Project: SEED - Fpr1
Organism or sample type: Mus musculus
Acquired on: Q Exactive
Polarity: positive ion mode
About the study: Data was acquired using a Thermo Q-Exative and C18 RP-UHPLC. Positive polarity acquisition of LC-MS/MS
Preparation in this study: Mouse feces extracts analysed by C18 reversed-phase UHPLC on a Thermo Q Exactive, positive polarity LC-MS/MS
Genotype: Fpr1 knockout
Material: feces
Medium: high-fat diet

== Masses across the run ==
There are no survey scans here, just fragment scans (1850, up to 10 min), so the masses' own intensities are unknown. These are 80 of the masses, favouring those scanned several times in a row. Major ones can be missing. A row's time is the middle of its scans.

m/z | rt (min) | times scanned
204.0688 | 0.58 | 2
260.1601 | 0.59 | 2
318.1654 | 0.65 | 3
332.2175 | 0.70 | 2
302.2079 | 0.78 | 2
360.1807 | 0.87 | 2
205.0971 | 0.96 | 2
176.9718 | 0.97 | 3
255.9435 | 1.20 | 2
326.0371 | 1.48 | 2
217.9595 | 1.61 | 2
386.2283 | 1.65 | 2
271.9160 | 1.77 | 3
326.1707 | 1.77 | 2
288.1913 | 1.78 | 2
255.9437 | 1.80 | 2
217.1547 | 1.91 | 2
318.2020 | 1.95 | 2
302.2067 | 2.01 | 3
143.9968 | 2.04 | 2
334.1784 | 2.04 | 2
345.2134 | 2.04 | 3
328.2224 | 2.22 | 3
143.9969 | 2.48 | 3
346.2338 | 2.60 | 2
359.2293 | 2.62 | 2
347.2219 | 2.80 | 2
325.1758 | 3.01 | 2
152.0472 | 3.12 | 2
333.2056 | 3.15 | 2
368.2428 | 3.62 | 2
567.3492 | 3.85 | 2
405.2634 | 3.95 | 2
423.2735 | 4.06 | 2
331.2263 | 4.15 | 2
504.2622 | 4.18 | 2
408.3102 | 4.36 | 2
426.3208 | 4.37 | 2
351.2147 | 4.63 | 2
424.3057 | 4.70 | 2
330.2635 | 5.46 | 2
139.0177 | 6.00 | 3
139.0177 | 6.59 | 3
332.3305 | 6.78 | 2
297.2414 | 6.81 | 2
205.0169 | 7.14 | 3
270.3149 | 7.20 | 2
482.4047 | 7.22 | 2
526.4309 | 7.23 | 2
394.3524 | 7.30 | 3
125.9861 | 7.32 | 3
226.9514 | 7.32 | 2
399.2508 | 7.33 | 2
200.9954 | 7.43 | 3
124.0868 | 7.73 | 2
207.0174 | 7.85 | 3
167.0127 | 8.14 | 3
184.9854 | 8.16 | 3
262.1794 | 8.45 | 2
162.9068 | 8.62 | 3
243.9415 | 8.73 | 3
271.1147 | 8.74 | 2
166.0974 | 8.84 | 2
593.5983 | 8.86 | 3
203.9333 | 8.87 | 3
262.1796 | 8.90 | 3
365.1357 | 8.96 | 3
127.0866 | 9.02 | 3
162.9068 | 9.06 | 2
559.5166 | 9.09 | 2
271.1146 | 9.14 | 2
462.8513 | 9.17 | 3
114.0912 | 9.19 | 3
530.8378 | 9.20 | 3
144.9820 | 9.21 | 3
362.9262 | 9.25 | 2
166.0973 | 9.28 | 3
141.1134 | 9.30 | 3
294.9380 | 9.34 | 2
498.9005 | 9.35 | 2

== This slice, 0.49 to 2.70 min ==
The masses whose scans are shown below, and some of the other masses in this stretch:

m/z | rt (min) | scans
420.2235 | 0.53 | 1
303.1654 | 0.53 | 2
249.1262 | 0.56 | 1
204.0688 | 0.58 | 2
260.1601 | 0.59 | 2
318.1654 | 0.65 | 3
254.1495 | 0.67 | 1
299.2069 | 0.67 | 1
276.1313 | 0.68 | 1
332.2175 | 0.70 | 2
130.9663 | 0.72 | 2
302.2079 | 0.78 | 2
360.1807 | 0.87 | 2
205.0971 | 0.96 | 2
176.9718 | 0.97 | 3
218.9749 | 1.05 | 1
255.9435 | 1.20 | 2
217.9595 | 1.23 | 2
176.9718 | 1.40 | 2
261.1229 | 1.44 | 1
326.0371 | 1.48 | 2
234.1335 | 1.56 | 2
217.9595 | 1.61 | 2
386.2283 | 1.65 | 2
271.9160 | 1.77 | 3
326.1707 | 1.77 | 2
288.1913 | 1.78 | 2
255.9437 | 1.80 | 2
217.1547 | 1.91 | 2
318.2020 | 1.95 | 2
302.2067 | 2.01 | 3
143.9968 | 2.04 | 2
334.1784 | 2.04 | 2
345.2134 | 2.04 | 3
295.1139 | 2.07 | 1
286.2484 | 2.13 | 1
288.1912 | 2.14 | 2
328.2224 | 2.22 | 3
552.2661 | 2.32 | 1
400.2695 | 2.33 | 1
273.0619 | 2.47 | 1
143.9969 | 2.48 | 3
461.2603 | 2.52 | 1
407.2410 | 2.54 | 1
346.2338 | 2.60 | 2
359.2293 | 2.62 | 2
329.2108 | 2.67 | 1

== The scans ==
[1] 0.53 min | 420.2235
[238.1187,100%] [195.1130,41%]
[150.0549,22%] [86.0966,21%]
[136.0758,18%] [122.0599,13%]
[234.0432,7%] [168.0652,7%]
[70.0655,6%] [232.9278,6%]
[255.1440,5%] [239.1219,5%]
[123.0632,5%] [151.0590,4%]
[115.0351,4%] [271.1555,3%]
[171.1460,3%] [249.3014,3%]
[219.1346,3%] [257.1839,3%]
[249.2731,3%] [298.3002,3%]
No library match. No formula scored well. Small ions: 136.0758 C8H10NO+, 86.0966 C5H12N+, 70.0655 C4H8N+. Possible markers: 136.0758 (tyrosine immonium), 86.0966 (leucine or isoleucine immonium).

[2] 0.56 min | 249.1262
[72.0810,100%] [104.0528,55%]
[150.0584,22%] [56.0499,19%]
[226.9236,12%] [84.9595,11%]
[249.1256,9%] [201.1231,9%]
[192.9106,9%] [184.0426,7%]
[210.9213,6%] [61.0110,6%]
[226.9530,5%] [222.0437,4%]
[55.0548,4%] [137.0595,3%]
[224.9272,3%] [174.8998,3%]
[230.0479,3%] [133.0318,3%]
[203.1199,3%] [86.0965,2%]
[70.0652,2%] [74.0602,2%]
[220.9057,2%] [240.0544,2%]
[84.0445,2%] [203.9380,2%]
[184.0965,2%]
C10H21N2O3S+; most likely C10H20N2O3S as [M+H]+. No structure assigned. (p = 0.99).
Peak assignments:
  56.0499 = C3H6N+
  61.0110 = C2H5S+
  72.0810 = C4H10N+
  104.0528 = C4H10NS+
  150.0584 = C5H12NO2S+ loss of C5H9NO
  201.1231 = C9H17N2O3+ loss of CH4S
  249.1256 = precursor

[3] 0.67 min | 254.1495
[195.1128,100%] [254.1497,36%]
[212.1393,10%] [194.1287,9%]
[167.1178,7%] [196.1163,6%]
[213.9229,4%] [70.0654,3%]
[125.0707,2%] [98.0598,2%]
Ion formula C12H20N3O3+; adduct and structure open. (p = 0.99).
Peak assignments:
  167.1178 = C9H15N2O+ loss of C3H5NO2
  194.1287 = C10H16N3O+ loss of C2H4O2
  195.1128 = C10H15N2O2+ loss of C2H5NO
  212.1393 = C10H18N3O2+ loss of C2H2O
  254.1497 = precursor

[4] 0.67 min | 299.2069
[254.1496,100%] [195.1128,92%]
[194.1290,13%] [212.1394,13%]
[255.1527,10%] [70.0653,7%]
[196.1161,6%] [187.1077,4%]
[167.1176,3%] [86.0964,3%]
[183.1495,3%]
Best ion formula, uncertain: C14H27N4O3+. (p = 0.70).
Peak assignments:
  70.0653 = C4H8N+
  194.1290 = C10H16N3O+
  195.1128 = C10H15N2O2+
  212.1394 = C10H18N3O2+ loss of C4H9NO
  254.1496 = C12H20N3O3+ loss of C2H7N

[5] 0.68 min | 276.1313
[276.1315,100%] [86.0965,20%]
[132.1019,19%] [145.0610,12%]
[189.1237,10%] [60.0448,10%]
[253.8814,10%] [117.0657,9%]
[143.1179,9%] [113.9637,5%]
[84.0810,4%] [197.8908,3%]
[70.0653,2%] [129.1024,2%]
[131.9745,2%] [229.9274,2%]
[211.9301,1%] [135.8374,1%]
C12H19N3NaO3+; most likely C12H19N3O3 as [M+Na]+. No structure assigned. This ion alone may not settle the call. (p = 0.91).
Peak assignments:
  60.0448 = C2H6NO+
  70.0653 = C4H8N+
  84.0810 = C5H10N+
  86.0965 = C5H12N+
  117.0657 = C4H9N2O2+
  129.1024 = C6H13N2O+
  132.1019 = C6H14NO2+
  143.1179 = C7H15N2O+
  145.0610 = C5H9N2O3+
  189.1237 = C8H17N2O3+ loss of C4H2NNa
  276.1315 = precursor

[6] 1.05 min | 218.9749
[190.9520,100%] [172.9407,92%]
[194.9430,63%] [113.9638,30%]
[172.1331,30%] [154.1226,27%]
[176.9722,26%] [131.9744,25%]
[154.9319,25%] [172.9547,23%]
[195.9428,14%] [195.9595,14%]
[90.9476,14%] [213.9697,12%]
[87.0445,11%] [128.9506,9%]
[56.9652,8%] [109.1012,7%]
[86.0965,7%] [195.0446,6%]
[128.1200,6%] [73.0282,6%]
Likely inorganic or metal-containing ion. (p = 0.80)

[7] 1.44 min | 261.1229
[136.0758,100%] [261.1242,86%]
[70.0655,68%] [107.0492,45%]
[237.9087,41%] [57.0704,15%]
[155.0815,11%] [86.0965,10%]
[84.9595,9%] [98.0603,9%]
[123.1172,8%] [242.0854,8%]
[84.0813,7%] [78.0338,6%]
Ion formula C14H17N2O3+; adduct and structure open. (p = 1.00).
Peak assignments:
  57.0704 = C4H9+
  70.0655 = C4H8N+
  78.0338 = C5H4N+
  84.0813 = C5H10N+
  86.0965 = C5H12N+
  98.0603 = C5H8NO+
  107.0492 = C7H7O+
  136.0758 = C8H10NO+
  155.0815 = C7H11N2O2+
  261.1242 = precursor

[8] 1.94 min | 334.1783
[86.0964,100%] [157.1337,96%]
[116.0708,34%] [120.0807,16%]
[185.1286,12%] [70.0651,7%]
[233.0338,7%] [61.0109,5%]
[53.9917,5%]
C14H28N3O4S+; most likely C14H27N3O4S as [M+H]+. No structure assigned. (p = 0.97).
Peak assignments:
  61.0109 = C2H5S+
  70.0651 = C4H8N+
  86.0964 = C5H12N+
  116.0708 = C5H10NO2+
  120.0807 = C8H10N+
  157.1337 = C8H17N2O+
  185.1286 = C9H17N2O2+

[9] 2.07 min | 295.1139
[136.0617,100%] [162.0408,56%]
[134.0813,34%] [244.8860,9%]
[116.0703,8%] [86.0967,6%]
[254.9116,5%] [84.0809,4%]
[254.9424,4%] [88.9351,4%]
C11H15N6O4+; most likely C11H14N6O4 as [M+H]+. No structure assigned. (p = 0.99).
Peak assignments:
  84.0809 = C5H10N+
  86.0967 = C5H12N+
  116.0703 = C5H10NO2+
  134.0813 = C5H12NO3+
  136.0617 = C5H6N5+
  162.0408 = C6H4N5O+
Ranked candidates for C11H14N6O4 [M+H]+:
  COC(=O)C(NC(=O)Nc1ncnc2nc[nH]c12)C(C)O (in silico): 21%
  something else: 79%

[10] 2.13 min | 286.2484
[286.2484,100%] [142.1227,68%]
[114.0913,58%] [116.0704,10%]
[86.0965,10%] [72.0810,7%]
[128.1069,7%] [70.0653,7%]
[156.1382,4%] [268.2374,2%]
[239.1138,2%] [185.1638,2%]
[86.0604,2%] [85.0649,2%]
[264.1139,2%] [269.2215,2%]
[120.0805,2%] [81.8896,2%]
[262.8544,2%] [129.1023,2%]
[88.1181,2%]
Ion formula C15H32N3O2+; adduct and structure open. (p = 0.96).
Peak assignments:
  70.0653 = C4H8N+
  72.0810 = C4H10N+
  86.0965 = C5H12N+
  114.0913 = C6H12NO+
  116.0704 = C5H10NO2+
  128.1069 = C7H14NO+
  142.1227 = C8H16NO+
  156.1382 = C9H18NO+
  286.2484 = precursor

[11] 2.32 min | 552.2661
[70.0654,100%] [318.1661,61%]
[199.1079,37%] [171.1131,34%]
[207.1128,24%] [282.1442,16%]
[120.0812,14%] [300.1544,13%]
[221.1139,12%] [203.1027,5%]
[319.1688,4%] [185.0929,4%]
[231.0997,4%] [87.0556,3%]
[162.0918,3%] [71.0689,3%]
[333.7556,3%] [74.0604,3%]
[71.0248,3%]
C25H38N5O9+; most likely C25H37N5O9 as [M+H]+. No structure assigned. (p = 0.98).
Peak assignments:
  70.0654 = C4H8N+
  120.0812 = C8H10N+
  171.1131 = C8H15N2O2+
  199.1079 = C9H15N2O3+
  203.1027 = C8H15N2O4+
  207.1128 = C11H15N2O2+
  221.1139 = C8H17N2O5+
  282.1442 = C13H20N3O4+
  300.1544 = C13H22N3O5+
  318.1661 = C13H24N3O6+
Ranked candidates for C25H37N5O9 [M+H]+:
  CC(O)C(NC(=O)C(NC(=O)C1CCCN1C(=O)C(Cc1ccccc1)NC(=O)C(N)CO)C(C)O)C(=O)O (in silico): 20%
  something else: 80%

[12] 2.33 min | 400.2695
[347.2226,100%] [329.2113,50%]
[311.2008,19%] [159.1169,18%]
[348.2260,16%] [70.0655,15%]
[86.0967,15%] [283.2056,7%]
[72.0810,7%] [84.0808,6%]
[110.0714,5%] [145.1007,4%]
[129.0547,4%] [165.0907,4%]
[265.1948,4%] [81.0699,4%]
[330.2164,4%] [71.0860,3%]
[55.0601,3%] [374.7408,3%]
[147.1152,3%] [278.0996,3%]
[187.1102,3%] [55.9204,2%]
C21H38NO6+; most likely C21H34O6 as [M+NH4]+. No structure assigned. (p = 0.75).
Peak assignments:
  129.0547 = C6H9O3+
  145.1007 = C11H13+
  159.1169 = C12H15+
  283.2056 = C20H27O+
  311.2008 = C21H27O2+
  329.2113 = C21H29O3+
  347.2226 = C21H31O4+ loss of 2 H2O + NH3

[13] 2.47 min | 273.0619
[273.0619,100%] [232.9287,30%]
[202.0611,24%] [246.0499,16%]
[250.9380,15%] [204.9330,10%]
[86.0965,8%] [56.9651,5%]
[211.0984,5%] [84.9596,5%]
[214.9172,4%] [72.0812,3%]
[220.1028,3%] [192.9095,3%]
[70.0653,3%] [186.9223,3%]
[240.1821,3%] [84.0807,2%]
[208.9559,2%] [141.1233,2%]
Likely metal adduct ion. (p = 0.52)

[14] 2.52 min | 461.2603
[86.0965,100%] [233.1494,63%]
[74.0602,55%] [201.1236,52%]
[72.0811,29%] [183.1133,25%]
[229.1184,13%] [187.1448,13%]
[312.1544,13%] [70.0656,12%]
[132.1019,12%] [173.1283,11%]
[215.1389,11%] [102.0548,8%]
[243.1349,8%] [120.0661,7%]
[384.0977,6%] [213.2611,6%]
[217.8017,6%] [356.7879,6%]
C20H37N4O8+; most likely C20H36N4O8 as [M+H]+. No structure assigned. (p = 0.98).
Peak assignments:
  70.0656 = C4H8N+
  72.0811 = C4H10N+
  74.0602 = C3H8NO+
  86.0965 = C5H12N+
  102.0548 = C4H8NO2+
  120.0661 = C4H10NO3+
  132.1019 = C6H14NO2+
  173.1283 = C8H17N2O2+
  183.1133 = C9H15N2O2+
  187.1448 = C9H19N2O2+
  201.1236 = C9H17N2O3+
  215.1389 = C10H19N2O3+
  229.1184 = C10H17N2O4+
  233.1494 = C10H21N2O4+
  243.1349 = C11H19N2O4+
  312.1544 = C14H22N3O5+
Ranked candidates for C20H36N4O8 [M+H]+:
  CC(C)CC(NC(=O)C(NC(=O)C(NC(=O)C(N)CCC(=O)O)C(C)C)C(C)O)C(=O)O (in silico): 8%
  CCC(C)C(NC(=O)C(NC(=O)C(NC(=O)C(N)CCC(=O)O)C(C)C)C(C)O)C(=O)O (in silico): 3%
  something else: 89%

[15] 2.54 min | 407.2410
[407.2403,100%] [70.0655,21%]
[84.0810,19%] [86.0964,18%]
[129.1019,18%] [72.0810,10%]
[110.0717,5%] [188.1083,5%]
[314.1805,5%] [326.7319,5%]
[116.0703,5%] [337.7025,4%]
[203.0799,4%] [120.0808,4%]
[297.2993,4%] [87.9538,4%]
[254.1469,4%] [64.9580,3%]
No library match. No formula scored well. Small ions: 120.0808 C8H10N+, 116.0703 C5H10NO2+, 86.0964 C5H12N+, 84.0810 C5H10N+, 72.0810 C4H10N+, 70.0655 C4H8N+. Possible markers: 120.0808 (phenylalanine immonium), 86.0964 (leucine or isoleucine immonium), 84.0810 (lysine or pipecolate immonium).

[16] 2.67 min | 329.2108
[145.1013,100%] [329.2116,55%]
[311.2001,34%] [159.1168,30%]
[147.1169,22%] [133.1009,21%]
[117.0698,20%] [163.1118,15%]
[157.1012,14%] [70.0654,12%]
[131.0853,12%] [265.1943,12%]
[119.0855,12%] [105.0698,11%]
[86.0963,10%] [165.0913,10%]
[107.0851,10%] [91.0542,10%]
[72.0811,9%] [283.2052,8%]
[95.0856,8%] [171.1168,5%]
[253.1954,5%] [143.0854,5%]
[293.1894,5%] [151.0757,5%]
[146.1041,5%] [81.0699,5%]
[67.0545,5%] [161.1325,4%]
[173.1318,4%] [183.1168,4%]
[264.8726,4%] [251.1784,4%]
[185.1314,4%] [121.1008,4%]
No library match. No formula scored well. Precursor loses H2O to 311.2001, CH2O2 + H2O to 265.1943. Small ions: 171.1168 C13H15+, 159.1168 C12H15+, 157.1012 C12H13+, 147.1169 C11H15+, 145.1013 C11H13+, 143.0854 C11H11+, 133.1009 C10H13+, 131.0853 C10H11+, 119.0855 C9H11+, 117.0698 C9H9+, 107.0851 C8H11+, 105.0698 C8H9+, 95.0856 C7H11+, 91.0542 C7H7+, 86.0963 C5H12N+, 72.0811 C4H10N+, 70.0654 C4H8N+.

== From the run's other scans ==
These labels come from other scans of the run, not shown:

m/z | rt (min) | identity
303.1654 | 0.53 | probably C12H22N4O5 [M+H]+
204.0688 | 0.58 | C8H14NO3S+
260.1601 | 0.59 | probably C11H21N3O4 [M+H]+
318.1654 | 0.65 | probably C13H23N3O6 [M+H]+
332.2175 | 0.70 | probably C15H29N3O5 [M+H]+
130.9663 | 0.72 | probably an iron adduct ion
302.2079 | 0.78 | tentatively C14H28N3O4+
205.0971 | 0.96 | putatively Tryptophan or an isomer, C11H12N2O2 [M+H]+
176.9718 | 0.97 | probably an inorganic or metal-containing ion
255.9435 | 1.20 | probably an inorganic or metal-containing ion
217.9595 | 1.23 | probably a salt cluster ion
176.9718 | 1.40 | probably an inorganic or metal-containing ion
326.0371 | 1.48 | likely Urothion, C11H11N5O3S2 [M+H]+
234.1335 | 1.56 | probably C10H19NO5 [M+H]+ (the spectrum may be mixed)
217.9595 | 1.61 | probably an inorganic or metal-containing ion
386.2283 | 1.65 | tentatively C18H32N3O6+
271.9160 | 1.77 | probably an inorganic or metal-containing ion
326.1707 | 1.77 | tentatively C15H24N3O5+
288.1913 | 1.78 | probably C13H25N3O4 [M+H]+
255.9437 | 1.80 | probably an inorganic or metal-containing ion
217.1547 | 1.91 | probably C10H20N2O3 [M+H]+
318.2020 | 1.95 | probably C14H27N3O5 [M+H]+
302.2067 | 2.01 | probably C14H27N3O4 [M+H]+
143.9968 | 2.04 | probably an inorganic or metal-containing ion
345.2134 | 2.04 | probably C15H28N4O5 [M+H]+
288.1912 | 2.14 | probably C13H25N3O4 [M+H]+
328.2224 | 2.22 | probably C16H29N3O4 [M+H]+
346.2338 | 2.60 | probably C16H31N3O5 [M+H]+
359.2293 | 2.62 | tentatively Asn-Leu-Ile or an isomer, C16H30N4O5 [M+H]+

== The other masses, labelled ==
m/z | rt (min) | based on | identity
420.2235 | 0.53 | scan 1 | unknown
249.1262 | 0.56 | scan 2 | probably C10H20N2O3S [M+H]+
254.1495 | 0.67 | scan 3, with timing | probably [M+H]+ of the molecule that gives 276.1313 (C12H19N3O3)
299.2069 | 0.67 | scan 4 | tentatively C14H27N4O3+
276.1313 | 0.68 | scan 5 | probably C12H19N3O3 [M+Na]+
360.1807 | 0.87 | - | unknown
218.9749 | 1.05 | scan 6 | probably an inorganic or metal-containing ion
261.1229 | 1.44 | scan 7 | C14H17N2O3+
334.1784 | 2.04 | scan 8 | probably C14H27N3O4S [M+H]+
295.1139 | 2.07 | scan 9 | probably C11H14N6O4 [M+H]+
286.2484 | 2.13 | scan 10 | C15H32N3O2+
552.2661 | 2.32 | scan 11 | probably C25H37N5O9 [M+H]+
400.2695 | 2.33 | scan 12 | probably C21H34O6 [M+NH4]+
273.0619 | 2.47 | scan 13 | probably a metal adduct ion
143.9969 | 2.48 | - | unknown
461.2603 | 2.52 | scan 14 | probably C20H36N4O8 [M+H]+
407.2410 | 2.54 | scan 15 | unknown
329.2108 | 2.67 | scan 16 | unknown

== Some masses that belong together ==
- At 0.68 min, 2 masses probably come from one molecule, C12H19N3O3: 276.1313 [M+Na]+ and 254.1495 [M+H]+.